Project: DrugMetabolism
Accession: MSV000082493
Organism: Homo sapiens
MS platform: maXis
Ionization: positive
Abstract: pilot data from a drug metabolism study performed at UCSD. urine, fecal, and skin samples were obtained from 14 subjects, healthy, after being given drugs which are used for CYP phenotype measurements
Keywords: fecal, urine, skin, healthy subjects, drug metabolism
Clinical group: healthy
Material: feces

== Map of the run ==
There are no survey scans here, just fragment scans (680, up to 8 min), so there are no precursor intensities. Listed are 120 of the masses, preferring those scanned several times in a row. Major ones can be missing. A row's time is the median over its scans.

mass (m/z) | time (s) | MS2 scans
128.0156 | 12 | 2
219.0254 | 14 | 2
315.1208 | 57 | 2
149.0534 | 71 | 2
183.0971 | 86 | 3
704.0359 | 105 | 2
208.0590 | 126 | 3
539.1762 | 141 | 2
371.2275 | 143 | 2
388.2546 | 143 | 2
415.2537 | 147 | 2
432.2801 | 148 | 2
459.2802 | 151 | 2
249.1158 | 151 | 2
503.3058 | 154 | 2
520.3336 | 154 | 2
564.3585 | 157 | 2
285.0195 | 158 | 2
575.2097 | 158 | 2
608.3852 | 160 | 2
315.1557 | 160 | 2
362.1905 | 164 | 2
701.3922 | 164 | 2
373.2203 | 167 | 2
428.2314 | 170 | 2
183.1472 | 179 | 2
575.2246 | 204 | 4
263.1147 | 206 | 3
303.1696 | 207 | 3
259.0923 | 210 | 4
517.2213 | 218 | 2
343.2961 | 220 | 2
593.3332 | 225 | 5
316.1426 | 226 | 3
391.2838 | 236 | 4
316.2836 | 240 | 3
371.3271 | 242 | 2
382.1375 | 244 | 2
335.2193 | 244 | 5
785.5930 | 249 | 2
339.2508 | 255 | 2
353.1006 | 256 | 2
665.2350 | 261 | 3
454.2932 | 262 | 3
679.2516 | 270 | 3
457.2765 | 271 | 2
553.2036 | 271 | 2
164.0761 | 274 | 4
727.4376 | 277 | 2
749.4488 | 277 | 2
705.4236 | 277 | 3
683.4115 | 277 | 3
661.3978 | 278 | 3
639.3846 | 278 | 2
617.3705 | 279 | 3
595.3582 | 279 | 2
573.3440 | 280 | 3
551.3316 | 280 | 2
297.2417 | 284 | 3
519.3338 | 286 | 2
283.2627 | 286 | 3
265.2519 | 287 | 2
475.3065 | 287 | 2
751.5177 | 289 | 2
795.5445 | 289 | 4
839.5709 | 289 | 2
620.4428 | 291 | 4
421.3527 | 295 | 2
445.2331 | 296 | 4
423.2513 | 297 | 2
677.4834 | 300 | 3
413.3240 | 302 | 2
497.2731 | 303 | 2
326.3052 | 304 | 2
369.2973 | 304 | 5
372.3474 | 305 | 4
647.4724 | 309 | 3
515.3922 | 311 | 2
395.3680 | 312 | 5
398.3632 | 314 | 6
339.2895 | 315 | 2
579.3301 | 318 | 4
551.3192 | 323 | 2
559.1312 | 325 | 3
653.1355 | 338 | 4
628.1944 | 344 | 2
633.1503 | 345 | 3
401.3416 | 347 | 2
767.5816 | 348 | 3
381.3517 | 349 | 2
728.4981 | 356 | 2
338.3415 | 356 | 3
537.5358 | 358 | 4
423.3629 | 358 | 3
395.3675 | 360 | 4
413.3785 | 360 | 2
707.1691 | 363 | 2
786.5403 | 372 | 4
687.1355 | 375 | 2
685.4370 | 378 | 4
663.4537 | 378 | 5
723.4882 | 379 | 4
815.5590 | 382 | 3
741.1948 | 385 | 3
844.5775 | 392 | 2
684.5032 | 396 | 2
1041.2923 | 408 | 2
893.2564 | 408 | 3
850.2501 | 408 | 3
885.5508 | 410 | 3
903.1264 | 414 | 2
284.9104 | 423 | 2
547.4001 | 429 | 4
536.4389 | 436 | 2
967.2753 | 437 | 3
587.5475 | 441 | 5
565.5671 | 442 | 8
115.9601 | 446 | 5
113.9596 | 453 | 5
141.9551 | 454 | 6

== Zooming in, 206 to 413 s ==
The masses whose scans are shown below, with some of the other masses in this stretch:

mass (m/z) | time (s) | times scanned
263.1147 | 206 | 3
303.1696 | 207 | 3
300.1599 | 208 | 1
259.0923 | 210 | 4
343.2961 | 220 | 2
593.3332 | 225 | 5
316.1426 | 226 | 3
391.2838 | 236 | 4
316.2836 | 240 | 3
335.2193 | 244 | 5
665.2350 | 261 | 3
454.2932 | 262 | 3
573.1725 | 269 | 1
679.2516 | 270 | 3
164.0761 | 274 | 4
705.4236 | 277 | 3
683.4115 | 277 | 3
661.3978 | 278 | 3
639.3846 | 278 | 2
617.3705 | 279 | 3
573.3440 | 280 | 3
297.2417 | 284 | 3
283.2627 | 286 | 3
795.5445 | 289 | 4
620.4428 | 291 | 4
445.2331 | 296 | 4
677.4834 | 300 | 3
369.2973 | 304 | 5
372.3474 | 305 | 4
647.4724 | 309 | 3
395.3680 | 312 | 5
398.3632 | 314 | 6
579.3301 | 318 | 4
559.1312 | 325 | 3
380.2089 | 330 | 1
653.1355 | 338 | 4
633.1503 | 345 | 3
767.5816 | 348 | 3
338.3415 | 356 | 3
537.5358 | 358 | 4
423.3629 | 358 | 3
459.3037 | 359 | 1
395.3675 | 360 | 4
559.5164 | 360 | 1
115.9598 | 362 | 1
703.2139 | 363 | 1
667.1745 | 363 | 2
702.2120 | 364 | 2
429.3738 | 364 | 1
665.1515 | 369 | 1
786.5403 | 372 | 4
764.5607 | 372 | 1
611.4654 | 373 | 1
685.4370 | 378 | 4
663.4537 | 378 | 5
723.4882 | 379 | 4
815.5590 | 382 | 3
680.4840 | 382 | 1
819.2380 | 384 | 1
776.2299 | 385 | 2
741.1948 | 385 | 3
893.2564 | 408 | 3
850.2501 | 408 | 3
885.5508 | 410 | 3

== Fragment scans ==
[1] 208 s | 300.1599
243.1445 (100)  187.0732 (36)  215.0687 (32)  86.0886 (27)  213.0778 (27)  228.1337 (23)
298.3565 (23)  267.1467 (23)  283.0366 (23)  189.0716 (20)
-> Best ion formula, uncertain: C18H22NO3+. This scan alone may not settle the call. Much of the strong signal is not assigned to this ion.

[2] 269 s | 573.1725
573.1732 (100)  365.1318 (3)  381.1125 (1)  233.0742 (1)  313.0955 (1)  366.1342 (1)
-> Likely formula C30H30O10 ([M+Na]+, ion C30H30NaO10+). Likely class: Benzene and substituted derivatives. Another ion of the same compound would help confirm this.

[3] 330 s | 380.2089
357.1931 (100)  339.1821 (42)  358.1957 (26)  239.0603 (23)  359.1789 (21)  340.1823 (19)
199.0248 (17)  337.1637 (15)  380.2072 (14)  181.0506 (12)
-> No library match. No confident formula.

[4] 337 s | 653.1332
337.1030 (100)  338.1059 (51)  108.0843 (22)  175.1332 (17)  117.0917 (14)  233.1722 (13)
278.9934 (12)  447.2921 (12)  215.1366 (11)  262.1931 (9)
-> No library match. Tentative formulas, best first: C20H33N2O20S+, score 0.10.

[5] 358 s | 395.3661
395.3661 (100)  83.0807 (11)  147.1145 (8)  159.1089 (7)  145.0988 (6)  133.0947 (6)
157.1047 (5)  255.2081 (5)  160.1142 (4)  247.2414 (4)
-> Best ion formula, uncertain: C29H47+. This scan alone may not settle the call.

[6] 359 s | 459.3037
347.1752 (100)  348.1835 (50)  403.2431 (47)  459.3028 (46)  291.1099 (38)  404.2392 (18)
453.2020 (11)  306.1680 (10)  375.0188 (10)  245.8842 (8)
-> Best ion formula, uncertain: C30H39N2O2+. This scan alone may not settle the call.
Fragment ions: 459.3028 C30H39N2O2+ (precursor); 347.1752 C22H23N2O2+; 291.1099 C18H15N2O2+

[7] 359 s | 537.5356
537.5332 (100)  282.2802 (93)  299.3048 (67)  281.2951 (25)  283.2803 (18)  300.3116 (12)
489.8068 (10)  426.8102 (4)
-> Tentatively N-[2-(hexadecanoylamino)ethyl]hexadecanamide, CCCCCCCCCCCCCCCC(=O)NCCNC(=O)CCCCCCCCCCCCCCC or a related isomer (C34H68N2O2, [M+H]+). Likely class: Fatty Acyls. This scan alone may not settle the call.
Fragment ions: 537.5332 C34H69N2O2+ (precursor); 299.3048 C18H39N2O+; 282.2802 C18H36NO+; 281.2951 C18H37N2+

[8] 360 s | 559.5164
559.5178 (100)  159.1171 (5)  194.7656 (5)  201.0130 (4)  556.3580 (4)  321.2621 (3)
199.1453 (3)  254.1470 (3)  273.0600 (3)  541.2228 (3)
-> Comes out with scan 7, and together they fit one molecule, C34H68N2O2, as [M+H]+ there and [M+Na]+ here. That would make the ion C34H68N2NaO2+.

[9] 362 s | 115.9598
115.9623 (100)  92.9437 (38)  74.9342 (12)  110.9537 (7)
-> Reads as inorganic or metal-containing ion.

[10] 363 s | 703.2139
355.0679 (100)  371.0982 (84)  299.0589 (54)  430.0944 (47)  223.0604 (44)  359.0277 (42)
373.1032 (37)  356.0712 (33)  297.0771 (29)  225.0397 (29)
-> Reads as siloxane background ion. This scan alone may not settle the call.

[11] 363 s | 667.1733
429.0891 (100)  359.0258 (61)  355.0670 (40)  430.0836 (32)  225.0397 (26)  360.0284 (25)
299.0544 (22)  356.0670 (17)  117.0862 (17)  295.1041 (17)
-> Reads as siloxane background ion. This scan alone may not settle the call.

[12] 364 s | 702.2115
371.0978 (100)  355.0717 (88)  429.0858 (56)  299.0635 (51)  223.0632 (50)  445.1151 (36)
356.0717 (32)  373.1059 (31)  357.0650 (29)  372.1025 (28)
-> Reads as siloxane background ion.

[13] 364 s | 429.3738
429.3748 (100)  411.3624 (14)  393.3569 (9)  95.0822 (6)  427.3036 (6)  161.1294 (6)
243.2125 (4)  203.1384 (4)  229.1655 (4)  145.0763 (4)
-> Best ion formula, uncertain: C29H49O2+.

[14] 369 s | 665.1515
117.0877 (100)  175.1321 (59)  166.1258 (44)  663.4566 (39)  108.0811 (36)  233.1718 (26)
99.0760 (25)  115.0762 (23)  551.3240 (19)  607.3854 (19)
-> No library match. No confident formula. Low-mass fragments fit 115.0762 C6H11O2+, 108.0811 C7H10N+.

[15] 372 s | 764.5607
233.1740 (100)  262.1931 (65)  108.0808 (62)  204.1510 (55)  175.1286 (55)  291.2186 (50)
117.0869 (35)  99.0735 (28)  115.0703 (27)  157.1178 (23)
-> Likely the lipid HexCer 36:2;O3 (C42H79NO9, [M+Na]+). Another ion of the same compound would help confirm this.
Fragment ions: 233.1740 C12H25O4+; 108.0808 C7H10N+

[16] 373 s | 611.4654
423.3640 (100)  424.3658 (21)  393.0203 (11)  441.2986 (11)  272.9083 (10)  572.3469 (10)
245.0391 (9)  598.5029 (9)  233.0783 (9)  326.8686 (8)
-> Best ion formula, uncertain: C39H63O5+.
Fragment ions: 441.2986 C28H41O4+; 423.3640 C30H47O+; 233.0783 C13H13O4+

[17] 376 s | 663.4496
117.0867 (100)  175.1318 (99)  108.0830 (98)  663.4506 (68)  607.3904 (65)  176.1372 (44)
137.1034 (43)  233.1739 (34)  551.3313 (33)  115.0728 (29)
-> Composition C42H64O4P+; not identified further. This scan alone may not settle the call.

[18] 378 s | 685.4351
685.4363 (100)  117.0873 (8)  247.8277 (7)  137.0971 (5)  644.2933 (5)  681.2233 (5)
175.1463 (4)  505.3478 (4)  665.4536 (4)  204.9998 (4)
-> Composition C42H63NaO4P+; not identified further. Another ion of the same compound would help confirm this.

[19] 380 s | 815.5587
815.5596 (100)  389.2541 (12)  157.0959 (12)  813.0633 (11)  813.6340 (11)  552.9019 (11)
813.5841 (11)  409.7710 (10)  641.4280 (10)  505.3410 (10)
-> Best ion formula, uncertain: C46H81NaO8P+. Another ion of the same compound would help confirm this.

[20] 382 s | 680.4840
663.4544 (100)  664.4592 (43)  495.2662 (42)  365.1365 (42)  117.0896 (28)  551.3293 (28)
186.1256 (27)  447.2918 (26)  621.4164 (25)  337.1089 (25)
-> Best ion formula, uncertain: C42H67NO4P+. Likely class: Organic phosphoric acids and derivatives. This scan alone may not settle the call.
Fragment ions: 663.4544 C42H64O4P+ (loss of NH3); 551.3293 C34H48O4P+; 495.2662 C30H40O4P+; 186.1256 C13H16N+

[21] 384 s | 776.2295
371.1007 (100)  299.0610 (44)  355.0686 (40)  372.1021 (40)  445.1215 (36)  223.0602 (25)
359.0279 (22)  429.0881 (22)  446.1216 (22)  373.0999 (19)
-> Reads as siloxane background ion. This scan alone may not settle the call.

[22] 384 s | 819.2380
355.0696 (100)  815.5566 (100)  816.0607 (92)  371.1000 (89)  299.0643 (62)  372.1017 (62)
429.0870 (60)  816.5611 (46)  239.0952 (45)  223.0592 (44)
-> Reads as siloxane background ion. This scan alone may not settle the call.

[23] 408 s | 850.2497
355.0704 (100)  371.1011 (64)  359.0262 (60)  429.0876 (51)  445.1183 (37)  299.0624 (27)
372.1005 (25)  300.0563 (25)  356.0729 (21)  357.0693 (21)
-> Reads as siloxane background ion. This scan alone may not settle the call.

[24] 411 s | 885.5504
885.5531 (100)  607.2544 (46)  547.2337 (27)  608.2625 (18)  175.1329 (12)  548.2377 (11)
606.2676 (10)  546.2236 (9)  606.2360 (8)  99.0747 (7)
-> Best ion formula, uncertain: C55H73N4O6+.
Structure candidates for C55H72N4O6 [M+H]+, most likely first: Pheophytin-b, C=Cc1c(C)c2cc3nc(c4c5[nH]c(cc6nc(cc1[nH]2)C(C=O)=C6CC)c(C)c5C(=O)C4C(=O)OC)C(CCC(=O)OCC=C(C)CCCC(C)CCCC(C)CCCC(C)C)C3C 21%; C=CC1=C(C)c2cc3[nH]c(c4c5nc(cc6[nH]c(cc1n2)c(C=O)c6CC)C(C)=C5C(=O)C4C(=O)OC)C(CCC(=O)OCC=C(C)CCCC(C)CCCC(C)CCCC(C)C)C3C 6%; CCC1=C(C)c2cc3[nH]c(cc4nc(c5c6[nH]c(cc1n2)c(C)c6C(=O)C=5C(=O)OC)C(CCC(=O)OCC=C(C)CCCC(C)CCCC(C)CCCC(C)C)=C4C)c(C)c3=C(C)O 3%; C=CC1=C(C)c2cc3[nH]c(c4c5[nH]c(cc6nc(cc1n2)C(C=O)=C6CC)c(C)c5C(O)=C4C(=O)OC)C(CCC(=O)OCC=C(C)CCCC(C)CCCC(C)CCCC(C)C)C3C 3%; CCC1=C(C)c2cc3[nH]c(cc4nc(c5c6[nH]c(cc1n2)c(C)c6C(O)=C5C(=O)OC)C(CCC(=O)OCC=C(C)CCCC(C)CCCC(C)CCCC(C)C)=C4C)c(C)c3C(C)=O 3%; none of these 64%
Fragment ions: 885.5531 C55H73N4O6+ (precursor); 607.2544 C35H35N4O6+; 547.2337 C33H31N4O4+; 546.2236 C35H32NO5+; 175.1329 C9H19O3+

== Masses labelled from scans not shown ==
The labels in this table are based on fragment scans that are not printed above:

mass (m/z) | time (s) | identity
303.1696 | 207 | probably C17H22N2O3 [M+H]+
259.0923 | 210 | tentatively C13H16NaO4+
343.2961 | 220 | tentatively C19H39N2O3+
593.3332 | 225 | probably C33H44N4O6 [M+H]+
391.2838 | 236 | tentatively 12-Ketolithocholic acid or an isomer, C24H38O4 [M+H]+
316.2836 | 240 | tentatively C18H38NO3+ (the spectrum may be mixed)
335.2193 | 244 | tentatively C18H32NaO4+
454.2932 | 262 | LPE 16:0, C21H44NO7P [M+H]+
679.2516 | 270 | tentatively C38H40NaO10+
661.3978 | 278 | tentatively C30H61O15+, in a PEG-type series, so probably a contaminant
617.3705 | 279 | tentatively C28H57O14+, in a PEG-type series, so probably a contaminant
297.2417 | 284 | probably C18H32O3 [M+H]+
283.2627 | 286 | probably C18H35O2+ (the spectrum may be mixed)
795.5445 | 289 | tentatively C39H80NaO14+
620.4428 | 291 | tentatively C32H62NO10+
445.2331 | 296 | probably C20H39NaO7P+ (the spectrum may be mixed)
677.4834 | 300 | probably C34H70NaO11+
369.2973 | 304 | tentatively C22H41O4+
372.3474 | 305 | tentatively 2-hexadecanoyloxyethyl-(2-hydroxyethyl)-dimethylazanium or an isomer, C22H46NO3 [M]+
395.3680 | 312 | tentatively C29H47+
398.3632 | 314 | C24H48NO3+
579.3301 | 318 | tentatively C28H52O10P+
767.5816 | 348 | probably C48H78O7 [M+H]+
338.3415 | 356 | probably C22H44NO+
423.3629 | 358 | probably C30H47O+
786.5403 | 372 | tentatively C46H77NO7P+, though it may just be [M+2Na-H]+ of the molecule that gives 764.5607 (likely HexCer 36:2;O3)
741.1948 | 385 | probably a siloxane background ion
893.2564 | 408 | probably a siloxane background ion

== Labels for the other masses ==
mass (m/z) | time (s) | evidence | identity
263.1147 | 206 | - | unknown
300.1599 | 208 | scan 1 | tentatively C18H22NO3+ (the spectrum may be mixed)
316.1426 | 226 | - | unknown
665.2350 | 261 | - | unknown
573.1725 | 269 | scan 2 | probably C30H30O10 [M+Na]+
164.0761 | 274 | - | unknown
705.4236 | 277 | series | likely a PEG-type polymer or detergent, one of a series 44.026 Da apart in neutral mass
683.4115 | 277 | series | likely a PEG-type polymer or detergent, one of a series 44.026 Da apart in neutral mass
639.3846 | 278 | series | likely a PEG-type polymer or detergent, one of a series 44.026 Da apart in neutral mass
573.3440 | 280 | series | likely a PEG-type polymer or detergent, one of a series 44.026 Da apart in neutral mass
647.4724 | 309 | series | likely a PEG-type polymer or detergent, one of a series 44.026 Da apart in neutral mass
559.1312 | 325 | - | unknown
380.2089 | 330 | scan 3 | unknown
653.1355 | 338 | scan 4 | unknown
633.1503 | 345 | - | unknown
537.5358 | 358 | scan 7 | tentatively N-[2-(hexadecanoylamino)ethyl]hexadecanamide or an isomer, C34H68N2O2 [M+H]+, usually a lab contaminant
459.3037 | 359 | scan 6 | tentatively C30H39N2O2+
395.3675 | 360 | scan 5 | tentatively C29H47+
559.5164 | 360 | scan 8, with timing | probably [M+Na]+ of the molecule that gives 537.5358 (tentatively N-[2-(hexadecanoylamino)ethyl]hexadecanamide or an isomer), usually a lab contaminant
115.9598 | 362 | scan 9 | probably an inorganic or metal-containing ion
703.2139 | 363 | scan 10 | probably a siloxane background ion
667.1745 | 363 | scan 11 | probably a siloxane background ion
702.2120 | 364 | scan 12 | probably a siloxane background ion
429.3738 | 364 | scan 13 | tentatively C29H49O2+
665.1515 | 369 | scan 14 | unknown
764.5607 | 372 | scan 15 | likely HexCer 36:2;O3, C42H79NO9 [M+Na]+
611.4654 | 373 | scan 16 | tentatively C39H63O5+
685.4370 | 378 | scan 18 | probably C42H63NaO4P+
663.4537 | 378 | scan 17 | probably C42H64O4P+
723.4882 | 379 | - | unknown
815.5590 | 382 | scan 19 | tentatively C46H81NaO8P+
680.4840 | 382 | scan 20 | tentatively C42H67NO4P+
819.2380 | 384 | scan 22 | probably a siloxane background ion
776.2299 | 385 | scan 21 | probably a siloxane background ion
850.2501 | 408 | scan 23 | probably a siloxane background ion
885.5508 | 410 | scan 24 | tentatively C55H73N4O6+

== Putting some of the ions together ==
- At 358 s, 2 masses probably come from one molecule, tentatively N-[2-(hexadecanoylamino)ethyl]hexadecanamide or an isomer (C34H68N2O2), usually a lab contaminant: 537.5358 [M+H]+ and 559.5164 [M+Na]+.